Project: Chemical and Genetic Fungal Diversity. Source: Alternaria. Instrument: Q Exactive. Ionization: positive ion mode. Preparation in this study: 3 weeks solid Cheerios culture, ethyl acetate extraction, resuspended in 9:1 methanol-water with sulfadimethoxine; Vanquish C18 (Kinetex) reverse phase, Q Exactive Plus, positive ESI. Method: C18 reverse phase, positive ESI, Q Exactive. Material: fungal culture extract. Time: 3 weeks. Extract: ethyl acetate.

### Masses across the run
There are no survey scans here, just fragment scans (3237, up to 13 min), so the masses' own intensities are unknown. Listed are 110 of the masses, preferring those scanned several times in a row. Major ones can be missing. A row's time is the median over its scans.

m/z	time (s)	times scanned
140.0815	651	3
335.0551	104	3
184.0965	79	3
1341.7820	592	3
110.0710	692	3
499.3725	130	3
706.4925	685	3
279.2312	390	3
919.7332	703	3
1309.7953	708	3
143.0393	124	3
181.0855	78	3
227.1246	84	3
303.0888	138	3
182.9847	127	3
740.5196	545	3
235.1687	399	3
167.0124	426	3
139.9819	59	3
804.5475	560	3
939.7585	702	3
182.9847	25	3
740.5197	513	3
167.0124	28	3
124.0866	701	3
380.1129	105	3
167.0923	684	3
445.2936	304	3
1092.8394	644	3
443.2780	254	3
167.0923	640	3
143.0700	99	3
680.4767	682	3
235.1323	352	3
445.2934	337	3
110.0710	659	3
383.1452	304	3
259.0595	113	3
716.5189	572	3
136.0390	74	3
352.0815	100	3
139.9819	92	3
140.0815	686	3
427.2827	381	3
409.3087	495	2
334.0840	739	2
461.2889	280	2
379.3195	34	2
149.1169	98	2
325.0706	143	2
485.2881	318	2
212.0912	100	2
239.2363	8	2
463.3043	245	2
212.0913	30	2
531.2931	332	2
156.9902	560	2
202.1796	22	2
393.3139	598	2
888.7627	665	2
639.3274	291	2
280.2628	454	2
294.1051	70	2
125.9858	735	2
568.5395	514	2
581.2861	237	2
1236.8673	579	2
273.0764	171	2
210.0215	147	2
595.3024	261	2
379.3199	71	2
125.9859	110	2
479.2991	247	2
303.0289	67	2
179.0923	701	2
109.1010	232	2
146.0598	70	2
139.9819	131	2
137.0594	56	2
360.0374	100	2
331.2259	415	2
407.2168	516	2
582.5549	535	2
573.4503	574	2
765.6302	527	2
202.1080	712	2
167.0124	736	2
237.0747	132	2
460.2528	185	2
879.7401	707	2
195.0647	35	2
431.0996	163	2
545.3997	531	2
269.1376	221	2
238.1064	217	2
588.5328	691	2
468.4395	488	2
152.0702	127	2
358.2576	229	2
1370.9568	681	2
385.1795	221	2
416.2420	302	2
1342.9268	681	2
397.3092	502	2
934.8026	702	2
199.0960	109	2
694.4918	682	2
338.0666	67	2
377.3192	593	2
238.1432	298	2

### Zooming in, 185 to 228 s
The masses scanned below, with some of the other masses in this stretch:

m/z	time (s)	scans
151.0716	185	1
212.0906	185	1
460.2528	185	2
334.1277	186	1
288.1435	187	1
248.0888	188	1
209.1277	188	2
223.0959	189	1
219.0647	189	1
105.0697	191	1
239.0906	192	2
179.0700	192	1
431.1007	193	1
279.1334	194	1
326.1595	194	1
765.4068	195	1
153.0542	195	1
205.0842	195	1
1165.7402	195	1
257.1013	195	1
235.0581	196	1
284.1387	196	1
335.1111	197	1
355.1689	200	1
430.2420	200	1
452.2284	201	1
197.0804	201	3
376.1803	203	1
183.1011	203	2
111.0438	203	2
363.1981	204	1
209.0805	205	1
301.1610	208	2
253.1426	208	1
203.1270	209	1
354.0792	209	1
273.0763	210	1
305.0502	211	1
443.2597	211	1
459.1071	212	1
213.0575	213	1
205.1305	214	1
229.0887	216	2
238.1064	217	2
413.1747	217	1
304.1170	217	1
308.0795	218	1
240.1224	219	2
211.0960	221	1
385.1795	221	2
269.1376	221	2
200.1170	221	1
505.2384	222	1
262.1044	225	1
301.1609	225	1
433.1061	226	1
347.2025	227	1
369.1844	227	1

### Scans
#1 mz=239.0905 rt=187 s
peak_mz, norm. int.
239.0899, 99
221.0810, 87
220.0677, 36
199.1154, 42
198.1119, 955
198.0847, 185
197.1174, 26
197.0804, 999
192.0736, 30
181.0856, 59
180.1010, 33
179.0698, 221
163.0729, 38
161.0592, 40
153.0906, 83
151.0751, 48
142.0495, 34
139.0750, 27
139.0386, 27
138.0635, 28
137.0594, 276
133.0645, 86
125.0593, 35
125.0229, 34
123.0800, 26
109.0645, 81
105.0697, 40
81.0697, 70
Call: Likely formula C12H14O5 ([M+H]+, ion C12H15O5+).
Annotated peaks:
  81.0697 C6H9+
  105.0697 C8H9+
  109.0645 C7H9O+
  133.0645 C9H9O+
  137.0594 C8H9O2+
  151.0751 C9H11O2+ (C3H4O3 lost)
  153.0906 C9H13O2+ (C3H2O3 lost)
  179.0698 C10H11O3+ (C2H4O2 lost)
  181.0856 C10H13O3+ (C2H2O2 lost)
  197.0804 C10H13O4+ (C2H2O lost)
  221.0810 C12H13O4+ (H2O lost)
  239.0899 C12H15O5+ precursor

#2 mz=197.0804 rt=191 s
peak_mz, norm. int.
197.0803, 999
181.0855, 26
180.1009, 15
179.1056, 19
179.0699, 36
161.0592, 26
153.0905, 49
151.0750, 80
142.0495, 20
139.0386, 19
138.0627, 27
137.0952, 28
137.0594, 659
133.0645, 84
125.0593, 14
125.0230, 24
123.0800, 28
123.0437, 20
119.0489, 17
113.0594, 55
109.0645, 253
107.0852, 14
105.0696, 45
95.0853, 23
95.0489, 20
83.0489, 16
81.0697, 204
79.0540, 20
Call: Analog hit: Terrein | CCCC1CC(=O)C(=O)C1=O | [M+H]+ | delta +42.0106 | +C2H2O. (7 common, 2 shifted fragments) Likely C10H12O4, observed as [M+H]+. The formula is firmer than the structure.
Annotated peaks:
  79.0540 C6H7+
  81.0697 C6H9+
  95.0489 C6H7O+
  109.0645 C7H9O+ (C3H4O3 lost)
  119.0489 C8H7O+ (C2H6O3 lost)
  123.0800 C8H11O+ (C2H2O3 lost)
  133.0645 C9H9O+ (CH2O2 + H2O lost)
  137.0594 C8H9O2+ (C2H4O2 lost)
  151.0750 C9H11O2+ (CH2O2 lost)
  161.0592 C10H9O2+ (2 H2O lost)
  179.0699 C10H11O3+ (H2O lost)
  197.0803 C10H13O4+ precursor

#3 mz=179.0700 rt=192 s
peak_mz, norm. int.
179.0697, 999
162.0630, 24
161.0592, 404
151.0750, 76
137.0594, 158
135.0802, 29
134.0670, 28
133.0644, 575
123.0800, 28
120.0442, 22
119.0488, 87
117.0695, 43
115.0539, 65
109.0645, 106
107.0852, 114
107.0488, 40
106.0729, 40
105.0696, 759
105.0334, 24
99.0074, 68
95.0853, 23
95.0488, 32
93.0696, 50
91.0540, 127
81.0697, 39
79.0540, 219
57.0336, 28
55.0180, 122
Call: Composition C10H11O3+; not identified further.
Annotated peaks:
  55.0180 C3H3O+
  79.0540 C6H7+
  81.0697 C6H9+ (C4H2O3 lost)
  91.0540 C7H7+ (C3H4O3 lost)
  93.0696 C7H9+ (C3H2O3 lost)
  95.0488 C6H7O+ (C4H4O2 lost)
  99.0074 C4H3O3+ (C6H8 lost)
  105.0696 C8H9+ (C2H2O3 lost)
  107.0488 C7H7O+ (C3H4O2 lost)
  107.0852 C8H11+ (C2O3 lost)
  109.0645 C7H9O+ (C3H2O2 lost)
  115.0539 C9H7+ (CH2O2 + H2O lost)
  117.0695 C9H9+ (CH2O3 lost)
  119.0488 C8H7O+ (C2H4O2 lost)
  133.0644 C9H9O+ (CH2O2 lost)
  137.0594 C8H9O2+ (C2H2O lost)
  151.0750 C9H11O2+ (CO lost)
  161.0592 C10H9O2+ (H2O lost)
  179.0697 C10H11O3+ precursor

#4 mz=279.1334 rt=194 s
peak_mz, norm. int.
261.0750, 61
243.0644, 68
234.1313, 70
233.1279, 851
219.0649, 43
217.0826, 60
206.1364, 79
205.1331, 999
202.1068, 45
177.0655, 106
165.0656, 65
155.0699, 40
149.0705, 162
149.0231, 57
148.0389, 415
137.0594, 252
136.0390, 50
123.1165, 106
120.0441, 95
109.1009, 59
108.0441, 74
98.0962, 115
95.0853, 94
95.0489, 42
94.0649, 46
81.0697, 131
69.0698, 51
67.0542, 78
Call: Best ion formula, uncertain: C14H19N2O4+.
Annotated peaks:
  67.0542 C5H7+
  69.0698 C5H9+
  81.0697 C6H9+
  94.0649 C6H8N+
  95.0489 C6H7O+
  95.0853 C7H11+
  98.0962 C6H12N+
  108.0441 C6H6NO+
  109.1009 C8H13+
  120.0441 C7H6NO+
  123.1165 C9H15+
  136.0390 C7H6NO2+
  137.0594 C8H9O2+
  148.0389 C8H6NO2+
  149.0231 C8H5O3+
  149.0705 C8H9N2O+
  155.0699 C8H11O3+
  165.0656 C8H9N2O2+
  177.0655 C9H9N2O2+
  202.1068 C9H16NO4+ (C5H3N lost)
  205.1331 C12H17N2O+ (C2H2O3 lost)
  219.0649 C12H11O4+ (C2H8N2 lost)
  233.1279 C13H17N2O2+ (CH2O2 lost)

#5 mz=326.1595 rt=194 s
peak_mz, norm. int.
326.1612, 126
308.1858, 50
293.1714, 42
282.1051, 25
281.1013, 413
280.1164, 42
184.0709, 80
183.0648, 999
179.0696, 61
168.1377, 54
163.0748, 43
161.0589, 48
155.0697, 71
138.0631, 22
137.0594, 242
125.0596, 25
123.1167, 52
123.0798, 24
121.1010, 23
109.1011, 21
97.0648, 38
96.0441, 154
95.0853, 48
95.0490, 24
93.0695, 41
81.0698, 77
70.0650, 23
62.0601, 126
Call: Composition C16H24NO6+; not identified further.
Annotated peaks:
  62.0601 C2H8NO+
  81.0698 C6H9+
  93.0695 C7H9+
  95.0853 C7H11+
  96.0441 C5H6NO+
  123.1167 C9H15+
  137.0594 C8H9O2+
  155.0697 C8H11O3+
  161.0589 C10H9O2+
  163.0748 C10H11O2+
  168.1377 C10H18NO+
  179.0696 C10H11O3+
  183.0648 C9H11O4+
  280.1164 C14H18NO5+ (C2H6O lost)
  281.1013 C14H17O6+ (C2H7N lost)
  326.1612 C16H24NO6+ precursor

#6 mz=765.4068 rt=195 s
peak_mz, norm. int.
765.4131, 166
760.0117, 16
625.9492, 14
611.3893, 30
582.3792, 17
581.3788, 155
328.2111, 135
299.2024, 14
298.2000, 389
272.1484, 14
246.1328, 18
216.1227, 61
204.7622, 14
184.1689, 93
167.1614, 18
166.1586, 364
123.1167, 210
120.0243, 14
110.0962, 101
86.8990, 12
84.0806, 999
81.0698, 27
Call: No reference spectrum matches. Formula: undetermined. Low-mass fragments fit 166.1586 C11H20N+, 123.1167 C9H15+, 110.0962 C7H12N+, 84.0806 C5H10N+. Commonly read as 84.0806 (lysine or pipecolate immonium), though other structures fit.

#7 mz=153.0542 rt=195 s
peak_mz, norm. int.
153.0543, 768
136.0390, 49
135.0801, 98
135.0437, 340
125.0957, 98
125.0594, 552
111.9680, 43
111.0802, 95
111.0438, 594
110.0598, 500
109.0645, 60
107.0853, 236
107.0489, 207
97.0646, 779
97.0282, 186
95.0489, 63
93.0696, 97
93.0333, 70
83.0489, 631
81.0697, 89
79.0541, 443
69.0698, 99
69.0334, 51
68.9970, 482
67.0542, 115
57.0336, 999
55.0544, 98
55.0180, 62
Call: Composition C8H9O3+; not identified further.
Annotated peaks:
  55.0180 C3H3O+ (C5H6O2 lost)
  55.0544 C4H7+ (C4H2O3 lost)
  57.0336 C3H5O+ (C5H4O2 lost)
  67.0542 C5H7+ (C3H2O3 lost)
  68.9970 C3HO2+ (C5H8O lost)
  69.0334 C4H5O+ (C4H4O2 lost)
  69.0698 C5H9+ (C3O3 lost)
  79.0541 C6H7+ (C2H2O3 lost)
  81.0697 C6H9+ (C2O3 lost)
  83.0489 C5H7O+ (C3H2O2 lost)
  93.0333 C6H5O+ (C2H4O2 lost)
  95.0489 C6H7O+ (C2H2O2 lost)
  97.0282 C5H5O2+ (C3H4O lost)
  97.0646 C6H9O+ (C2O2 lost)
  107.0489 C7H7O+ (CH2O2 lost)
  109.0645 C7H9O+ (CO2 lost)
  111.0438 C6H7O2+ (C2H2O lost)
  125.0594 C7H9O2+ (CO lost)
  135.0437 C8H7O2+ (H2O lost)
  153.0543 C8H9O3+ precursor

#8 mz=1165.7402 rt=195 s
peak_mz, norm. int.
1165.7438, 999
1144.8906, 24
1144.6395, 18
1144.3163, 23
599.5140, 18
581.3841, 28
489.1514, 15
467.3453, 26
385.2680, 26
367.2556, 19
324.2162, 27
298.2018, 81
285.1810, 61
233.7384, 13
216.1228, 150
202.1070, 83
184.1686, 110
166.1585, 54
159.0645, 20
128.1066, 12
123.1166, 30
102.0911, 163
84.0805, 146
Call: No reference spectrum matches. Formula: undetermined. Low-mass fragments fit 166.1585 C11H20N+, 128.1066 C7H14NO+, 123.1166 C9H15+, 102.0911 C5H12NO+, 84.0805 C5H10N+. Commonly read as 84.0805 (lysine or pipecolate immonium), though other structures fit.

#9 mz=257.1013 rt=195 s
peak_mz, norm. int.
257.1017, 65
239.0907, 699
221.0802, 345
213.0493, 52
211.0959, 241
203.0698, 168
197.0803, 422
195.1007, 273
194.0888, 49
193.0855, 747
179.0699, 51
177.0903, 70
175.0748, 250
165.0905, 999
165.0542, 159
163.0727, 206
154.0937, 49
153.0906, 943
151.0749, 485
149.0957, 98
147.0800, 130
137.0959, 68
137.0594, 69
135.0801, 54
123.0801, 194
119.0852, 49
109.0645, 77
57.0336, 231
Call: Likely formula C12H16O6 ([M+H]+, ion C12H17O6+).
Annotated peaks:
  57.0336 C3H5O+
  109.0645 C7H9O+
  119.0852 C9H11+
  123.0801 C8H11O+
  135.0801 C9H11O+
  137.0594 C8H9O2+
  137.0959 C9H13O+
  147.0800 C10H11O+
  149.0957 C10H13O+
  151.0749 C9H11O2+
  153.0906 C9H13O2+
  165.0542 C9H9O3+ (C3H8O3 lost)
  165.0905 C10H13O2+ (C2H4O4 lost)
  175.0748 C11H11O2+
  177.0903 C11H13O2+ (CH4O4 lost)
  179.0699 C10H11O3+ (C2H6O3 lost)
  193.0855 C11H13O3+ (CH2O2 + H2O lost)
  195.1007 C11H15O3+ (CH2O3 lost)
  197.0803 C10H13O4+ (C2H4O2 lost)
  203.0698 C12H11O3+ (3 H2O lost)
  211.0959 C11H15O4+ (CH2O2 lost)
  221.0802 C12H13O4+ (2 H2O lost)
  239.0907 C12H15O5+ (H2O lost)
  257.1017 C12H17O6+ precursor

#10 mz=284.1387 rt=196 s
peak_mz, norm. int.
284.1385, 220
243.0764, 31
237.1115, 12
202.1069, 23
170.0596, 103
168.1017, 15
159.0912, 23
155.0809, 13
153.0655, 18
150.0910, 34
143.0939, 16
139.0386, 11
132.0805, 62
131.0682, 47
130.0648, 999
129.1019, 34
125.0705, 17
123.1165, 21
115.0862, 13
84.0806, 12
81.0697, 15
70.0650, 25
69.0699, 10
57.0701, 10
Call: Neutral formula C16H17N3O2 ([M+H]+); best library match cyclo(L-Trp-L-Pro), SMILES O=C1NC(Cc2c[nH]c3ccccc23)C(=O)N2CCCC12. Regioisomers cannot be ruled out by MS2. Compound class: Organic acids and derivatives / Carboxylic acids and derivatives.
Annotated peaks:
  115.0862 C5H11N2O+
  125.0705 C6H9N2O+
  130.0648 C9H8N+ indolylmethyl (quinolinium)
  132.0805 C9H10N+ (piece *Cc1c[nH]c2ccccc12)
  153.0655 C7H9N2O2+ (piece *C1NC(=O)C2CCCN2C1=O)
  155.0809 C7H11N2O2+ (piece *C1NC(=O)C2CCCN2C1=O)
  159.0912 C10H11N2+ tryptophan immonium
  170.0596 C11H8NO+
  284.1385 C16H18N3O2+ precursor

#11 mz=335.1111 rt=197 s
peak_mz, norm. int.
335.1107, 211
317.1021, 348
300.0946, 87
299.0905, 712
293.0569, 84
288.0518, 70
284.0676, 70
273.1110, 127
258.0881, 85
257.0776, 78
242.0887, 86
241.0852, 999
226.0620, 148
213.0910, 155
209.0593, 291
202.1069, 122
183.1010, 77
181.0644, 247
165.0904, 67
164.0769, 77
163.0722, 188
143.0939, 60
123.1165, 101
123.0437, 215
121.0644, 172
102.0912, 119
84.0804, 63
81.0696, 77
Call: Likely formula C17H18O7 ([M+H]+, ion C17H19O7+).
Annotated peaks:
  81.0696 C6H9+
  121.0644 C8H9O+
  123.0437 C7H7O2+
  123.1165 C9H15+
  165.0904 C10H13O2+
  181.0644 C13H9O+
  183.1010 C10H15O3+
  209.0593 C14H9O2+
  213.0910 C14H13O2+
  226.0620 C14H10O3+•
  241.0852 C15H13O3+ (C2H6O4 lost)
  273.1110 C16H17O4+ (CH2O3 lost)
  299.0905 C17H15O5+ (2 H2O lost)
  317.1021 C17H17O6+ (H2O lost)
  335.1107 C17H19O7+ precursor

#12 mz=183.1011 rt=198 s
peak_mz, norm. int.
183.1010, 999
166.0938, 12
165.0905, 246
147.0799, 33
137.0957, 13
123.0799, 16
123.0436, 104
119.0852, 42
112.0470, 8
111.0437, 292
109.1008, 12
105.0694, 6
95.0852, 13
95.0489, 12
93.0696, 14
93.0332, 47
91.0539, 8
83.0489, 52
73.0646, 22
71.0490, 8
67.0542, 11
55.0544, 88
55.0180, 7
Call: Composition C10H15O3+; not identified further.
Annotated peaks:
  55.0544 C4H7+
  73.0646 C4H9O+
  83.0489 C5H7O+
  93.0332 C6H5O+ (C4H10O2 lost)
  93.0696 C7H9+ (C3H6O3 lost)
  95.0489 C6H7O+ (C4H8O2 lost)
  95.0852 C7H11+ (C3H4O3 lost)
  111.0437 C6H7O2+ (C4H8O lost)
  119.0852 C9H11+ (CH2O2 + H2O lost)
  123.0436 C7H7O2+ (C3H8O lost)
  123.0799 C8H11O+ (C2H4O2 lost)
  137.0957 C9H13O+ (CH2O2 lost)
  147.0799 C10H11O+ (2 H2O lost)
  165.0905 C10H13O2+ (H2O lost)
  183.1010 C10H15O3+ precursor

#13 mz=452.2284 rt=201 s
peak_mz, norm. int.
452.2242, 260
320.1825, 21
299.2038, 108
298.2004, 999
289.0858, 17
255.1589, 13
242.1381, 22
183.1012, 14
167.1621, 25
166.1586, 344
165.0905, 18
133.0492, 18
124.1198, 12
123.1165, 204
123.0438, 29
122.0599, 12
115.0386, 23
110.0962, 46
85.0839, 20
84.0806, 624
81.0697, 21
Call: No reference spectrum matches. Tentative formulas, best first: C18H39NNaO8S+ 0.79. Top candidate: [M+Na]+ of C18H39NO8S. Assuming C18H39NNaO8S+: assigned product ions: 298.2004 C16H28NO4+, 166.1586 C11H20N+, 123.1165 C9H15+, 110.0962 C7H12N+, 84.0806 C5H10N+.

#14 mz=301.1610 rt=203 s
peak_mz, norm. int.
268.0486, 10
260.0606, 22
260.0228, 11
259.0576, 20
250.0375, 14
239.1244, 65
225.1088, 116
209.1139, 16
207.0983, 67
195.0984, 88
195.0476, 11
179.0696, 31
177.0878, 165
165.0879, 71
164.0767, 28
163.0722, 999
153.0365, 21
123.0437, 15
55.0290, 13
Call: Likely formula C11H20N6O4 ([M+H]+, ion C11H21N6O4+).
Candidates, with the chance of each:
  COCNc1nc(N(CO)COC)nc(N(CO)COC)n1 as [M+H-H2O]+: 0.18
  COCNc1nc(NC(C)=O)nc(N(COC)COC)n1 as [M+H]+: 0.07
  COCN(CO)c1nc(NCO)nc(N(COC)COC)n1 as [M+H-H2O]+: 0.06
  COCNc1nc(N(C)COC)nc(N(C=O)COC)n1 as [M+H]+: 0.04
  something else: 0.65
Annotated peaks:
  163.0722 C6H7N6+
  165.0879 C6H9N6+
  195.0984 C7H11N6O+
  207.0983 C8H11N6O+
  225.1088 C8H13N6O2+ (C3H8O2 lost)
  239.1244 C9H15N6O2+ (C2H6O2 lost)

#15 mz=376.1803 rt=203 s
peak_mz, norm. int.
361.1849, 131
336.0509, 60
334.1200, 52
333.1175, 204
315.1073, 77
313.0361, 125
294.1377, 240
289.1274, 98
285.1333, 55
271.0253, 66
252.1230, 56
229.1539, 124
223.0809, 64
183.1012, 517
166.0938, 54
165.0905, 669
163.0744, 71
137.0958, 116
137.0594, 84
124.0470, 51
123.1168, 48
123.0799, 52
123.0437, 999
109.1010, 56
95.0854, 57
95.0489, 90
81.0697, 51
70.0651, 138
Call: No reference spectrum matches. Formula: undetermined. Low-mass fragments fit 137.0958 C9H13O+, 137.0594 C8H9O2+, 123.0799 C8H11O+, 123.0437 C7H7O2+, 109.1010 C8H13+, 95.0854 C7H11+, 95.0489 C6H7O+, 81.0697 C6H9+, 70.0651 C4H8N+.

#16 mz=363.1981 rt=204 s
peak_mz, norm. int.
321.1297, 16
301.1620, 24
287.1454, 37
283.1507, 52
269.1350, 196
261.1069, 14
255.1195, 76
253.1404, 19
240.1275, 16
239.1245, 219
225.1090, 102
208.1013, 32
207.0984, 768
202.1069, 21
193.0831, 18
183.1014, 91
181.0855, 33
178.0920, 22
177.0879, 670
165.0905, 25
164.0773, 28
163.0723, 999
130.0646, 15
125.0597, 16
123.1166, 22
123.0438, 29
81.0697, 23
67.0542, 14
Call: Likely formula C13H26N6O6 ([M+H]+, ion C13H27N6O6+). Likely class: Organonitrogen compounds.
Candidates for C13H26N6O6 [M+H]+, with the chance of each:
  COCN(CO)c1nc(N(CO)COC)nc(N(COC)COC)n1: 0.46
  COCN(COC)c1nc(N(CO)CO)nc(N(COC)COC)n1: 0.23
  something else: 0.31
Annotated peaks:
  163.0723 C6H7N6+
  177.0879 C7H9N6+
  269.1350 C10H17N6O3+
  283.1507 C11H19N6O3+

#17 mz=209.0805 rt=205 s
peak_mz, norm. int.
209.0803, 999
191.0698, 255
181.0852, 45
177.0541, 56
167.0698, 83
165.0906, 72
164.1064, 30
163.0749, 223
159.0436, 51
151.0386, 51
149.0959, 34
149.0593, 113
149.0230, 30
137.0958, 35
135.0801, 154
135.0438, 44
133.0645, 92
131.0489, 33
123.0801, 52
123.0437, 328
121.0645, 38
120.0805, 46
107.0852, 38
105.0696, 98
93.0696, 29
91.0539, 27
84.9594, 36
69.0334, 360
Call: Formula only (level 4): ion C11H13O4+; adduct uncertain.
Annotated peaks:
  69.0334 C4H5O+
  91.0539 C7H7+
  93.0696 C7H9+
  105.0696 C8H9+
  107.0852 C8H11+
  121.0645 C8H9O+ (C3H4O3 lost)
  123.0437 C7H7O2+ (C4H6O2 lost)
  123.0801 C8H11O+ (C3H2O3 lost)
  131.0489 C9H7O+ (C2H6O3 lost)
  133.0645 C9H9O+ (C2H4O3 lost)
  135.0438 C8H7O2+ (C3H6O2 lost)
  135.0801 C9H11O+ (C2H2O3 lost)
  137.0958 C9H13O+ (C2O3 lost)
  149.0230 C8H5O3+ (C3H8O lost)
  149.0593 C9H9O2+ (C2H4O2 lost)
  151.0386 C8H7O3+ (C3H6O lost)
  159.0436 C10H7O2+
  163.0749 C10H11O2+ (CH2O2 lost)
  165.0906 C10H13O2+ (CO2 lost)
  167.0698 C9H11O3+ (C2H2O lost)
  177.0541 C10H9O3+ (CH4O lost)
  181.0852 C10H13O3+ (CO lost)
  191.0698 C11H11O3+ (H2O lost)
  209.0803 C11H13O4+ precursor

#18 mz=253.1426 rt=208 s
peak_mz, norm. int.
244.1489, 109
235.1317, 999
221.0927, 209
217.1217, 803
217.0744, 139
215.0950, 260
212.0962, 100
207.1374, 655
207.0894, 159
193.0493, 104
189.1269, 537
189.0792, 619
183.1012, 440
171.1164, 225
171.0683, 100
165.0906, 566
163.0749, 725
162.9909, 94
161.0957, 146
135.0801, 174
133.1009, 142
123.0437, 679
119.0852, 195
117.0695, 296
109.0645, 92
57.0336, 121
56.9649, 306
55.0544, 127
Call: Likely formula C14H20O4 ([M+H]+, ion C14H21O4+).
Annotated peaks:
  55.0544 C4H7+
  57.0336 C3H5O+
  109.0645 C7H9O+
  117.0695 C9H9+
  119.0852 C9H11+
  123.0437 C7H7O2+
  133.1009 C10H13+
  135.0801 C9H11O+
  161.0957 C11H13O+ (C3H8O3 lost)
  163.0749 C10H11O2+ (C4H10O2 lost)
  165.0906 C10H13O2+ (C4H8O2 lost)
  171.1164 C13H15+
  183.1012 C10H15O3+ (C4H6O lost)
  189.1269 C13H17O+ (CH2O2 + H2O lost)
  207.1374 C13H19O2+ (CH2O2 lost)
  217.1217 C14H17O2+ (2 H2O lost)
  235.1317 C14H19O3+ (H2O lost)

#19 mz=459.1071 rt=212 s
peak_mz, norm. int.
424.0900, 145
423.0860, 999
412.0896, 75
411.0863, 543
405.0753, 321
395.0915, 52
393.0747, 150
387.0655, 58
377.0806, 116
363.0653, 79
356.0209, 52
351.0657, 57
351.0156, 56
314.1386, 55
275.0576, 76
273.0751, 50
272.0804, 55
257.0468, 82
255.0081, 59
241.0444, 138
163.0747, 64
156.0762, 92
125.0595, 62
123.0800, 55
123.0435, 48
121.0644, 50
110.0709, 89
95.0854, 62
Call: Best formula C19H16ClFN8O3 as [M+H]+; not identified further.
Annotated peaks:
  95.0854 C7H11+
  110.0709 C5H8N3+
  121.0644 C8H9O+
  123.0800 C8H11O+
  255.0081 C9H5ClFN4O2+
  351.0657 C15H13ClFN4O3+
  363.0653 C16H13ClFN4O3+ (C3H4N4 lost)
  377.0806 C17H15ClFN4O3+ (C2H2N4 lost)
  393.0747 C15H13ClFN7O3+•
  395.0915 C18H13ClFN8+ (CH2O2 + H2O lost)
  405.0753 C19H11ClFN8+ (3 H2O lost)
  411.0863 C18H13ClFN8O+ (CH4O2 lost)
  423.0860 C19H13ClFN8O+ (2 H2O lost)

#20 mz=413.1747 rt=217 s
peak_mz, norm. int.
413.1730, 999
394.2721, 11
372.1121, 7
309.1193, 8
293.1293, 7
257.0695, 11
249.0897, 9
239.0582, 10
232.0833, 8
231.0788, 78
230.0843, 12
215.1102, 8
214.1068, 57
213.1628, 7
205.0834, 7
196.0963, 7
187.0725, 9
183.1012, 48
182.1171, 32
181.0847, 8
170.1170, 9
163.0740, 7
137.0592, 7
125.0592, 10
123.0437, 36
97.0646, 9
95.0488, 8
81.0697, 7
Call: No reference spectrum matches. Formula: undetermined. Low-mass fragments fit 170.1170 C9H16NO2+, 125.0592 C7H9O2+, 123.0437 C7H7O2+, 97.0646 C6H9O+, 95.0488 C6H7O+, 81.0697 C6H9+.

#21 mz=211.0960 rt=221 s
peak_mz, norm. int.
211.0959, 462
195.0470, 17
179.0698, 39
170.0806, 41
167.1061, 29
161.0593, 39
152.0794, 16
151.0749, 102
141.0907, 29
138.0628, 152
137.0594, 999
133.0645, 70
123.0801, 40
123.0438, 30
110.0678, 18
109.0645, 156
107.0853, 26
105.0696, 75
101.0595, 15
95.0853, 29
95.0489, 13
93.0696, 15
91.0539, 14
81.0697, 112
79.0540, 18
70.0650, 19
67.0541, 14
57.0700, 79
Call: Composition C11H15O4+; not identified further.
Annotated peaks:
  57.0700 C4H9+
  81.0697 C6H9+
  105.0696 C8H9+
  109.0645 C7H9O+
  123.0801 C8H11O+ (C3H4O3 lost)
  133.0645 C9H9O+ (C2H6O3 lost)
  137.0594 C8H9O2+ (C3H6O2 lost)
  151.0749 C9H11O2+ (C2H4O2 lost)
  211.0959 C11H15O4+ precursor

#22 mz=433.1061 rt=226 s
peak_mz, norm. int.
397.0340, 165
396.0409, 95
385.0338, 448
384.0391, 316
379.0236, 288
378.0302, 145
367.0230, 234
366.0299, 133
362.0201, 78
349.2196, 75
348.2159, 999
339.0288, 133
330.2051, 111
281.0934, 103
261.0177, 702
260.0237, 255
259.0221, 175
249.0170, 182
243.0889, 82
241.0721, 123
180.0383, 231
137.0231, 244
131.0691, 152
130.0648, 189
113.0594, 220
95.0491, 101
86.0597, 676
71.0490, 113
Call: Best ion formula, uncertain: C20H26KO6S+. This ion alone may not settle the call.

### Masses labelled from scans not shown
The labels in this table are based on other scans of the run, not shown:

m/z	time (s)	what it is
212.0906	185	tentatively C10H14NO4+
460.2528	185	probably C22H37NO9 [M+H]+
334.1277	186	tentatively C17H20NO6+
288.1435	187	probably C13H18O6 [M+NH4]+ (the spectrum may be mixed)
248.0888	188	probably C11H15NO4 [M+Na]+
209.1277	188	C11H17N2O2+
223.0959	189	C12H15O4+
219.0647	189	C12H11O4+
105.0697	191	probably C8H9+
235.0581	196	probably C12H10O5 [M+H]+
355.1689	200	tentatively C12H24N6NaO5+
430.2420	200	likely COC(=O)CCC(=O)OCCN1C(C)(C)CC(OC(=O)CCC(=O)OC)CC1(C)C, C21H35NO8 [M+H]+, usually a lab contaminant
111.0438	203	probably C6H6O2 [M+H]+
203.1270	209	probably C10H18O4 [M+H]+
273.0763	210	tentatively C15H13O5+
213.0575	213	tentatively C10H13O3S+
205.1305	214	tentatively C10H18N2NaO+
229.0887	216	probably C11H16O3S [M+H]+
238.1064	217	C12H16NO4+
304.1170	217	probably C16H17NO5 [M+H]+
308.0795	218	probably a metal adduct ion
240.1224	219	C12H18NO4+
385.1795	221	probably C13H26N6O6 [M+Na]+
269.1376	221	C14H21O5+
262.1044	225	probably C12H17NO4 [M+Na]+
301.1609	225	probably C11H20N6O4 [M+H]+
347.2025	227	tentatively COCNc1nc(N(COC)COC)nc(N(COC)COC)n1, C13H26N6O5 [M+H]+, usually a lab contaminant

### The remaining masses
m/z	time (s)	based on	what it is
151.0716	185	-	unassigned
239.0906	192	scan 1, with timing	probably [M+H-H2O]+ of the molecule that gives 257.1013 (C12H16O6)
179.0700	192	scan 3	C10H11O3+
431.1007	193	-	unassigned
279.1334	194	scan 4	tentatively C14H19N2O4+
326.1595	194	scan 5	C16H24NO6+
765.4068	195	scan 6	unassigned
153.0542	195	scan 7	C8H9O3+
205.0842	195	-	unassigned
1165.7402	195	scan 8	unassigned
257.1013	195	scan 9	probably C12H16O6 [M+H]+
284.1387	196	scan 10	putatively cyclo(L-Trp-L-Pro), C16H17N3O2 [M+H]+
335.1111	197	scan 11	probably C17H18O7 [M+H]+
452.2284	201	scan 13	unassigned
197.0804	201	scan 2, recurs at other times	probably C10H12O4 [M+H]+ (perhaps background, or a peak's tail)
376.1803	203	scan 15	unassigned
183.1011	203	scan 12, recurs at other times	C10H15O3+ (perhaps background, or a peak's tail)
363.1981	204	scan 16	probably C13H26N6O6 [M+H]+
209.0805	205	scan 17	C11H13O4+
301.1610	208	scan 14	probably C11H20N6O4 [M+H]+
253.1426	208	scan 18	probably C14H20O4 [M+H]+
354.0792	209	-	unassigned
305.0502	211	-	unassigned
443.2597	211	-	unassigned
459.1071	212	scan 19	probably C19H16ClFN8O3 [M+H]+
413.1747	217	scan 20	unassigned
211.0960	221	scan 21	C11H15O4+
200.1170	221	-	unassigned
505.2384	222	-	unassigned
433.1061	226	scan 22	tentatively C20H26KO6S+
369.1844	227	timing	probably [M+Na]+ of the molecule that gives 347.2025 (tentatively COCNc1nc(N(COC)COC)nc(N(COC)COC)n1), usually a lab contaminant

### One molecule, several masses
- At 195 s, 2 masses probably come from one molecule, C12H16O6: 257.1013 [M+H]+ and 239.0906 [M+H-H2O]+.
- At 227 s, 2 masses probably come from one molecule, tentatively COCNc1nc(N(COC)COC)nc(N(COC)COC)n1 (C13H26N6O5), usually a lab contaminant: 347.2025 [M+H]+ and 369.1844 [M+Na]+.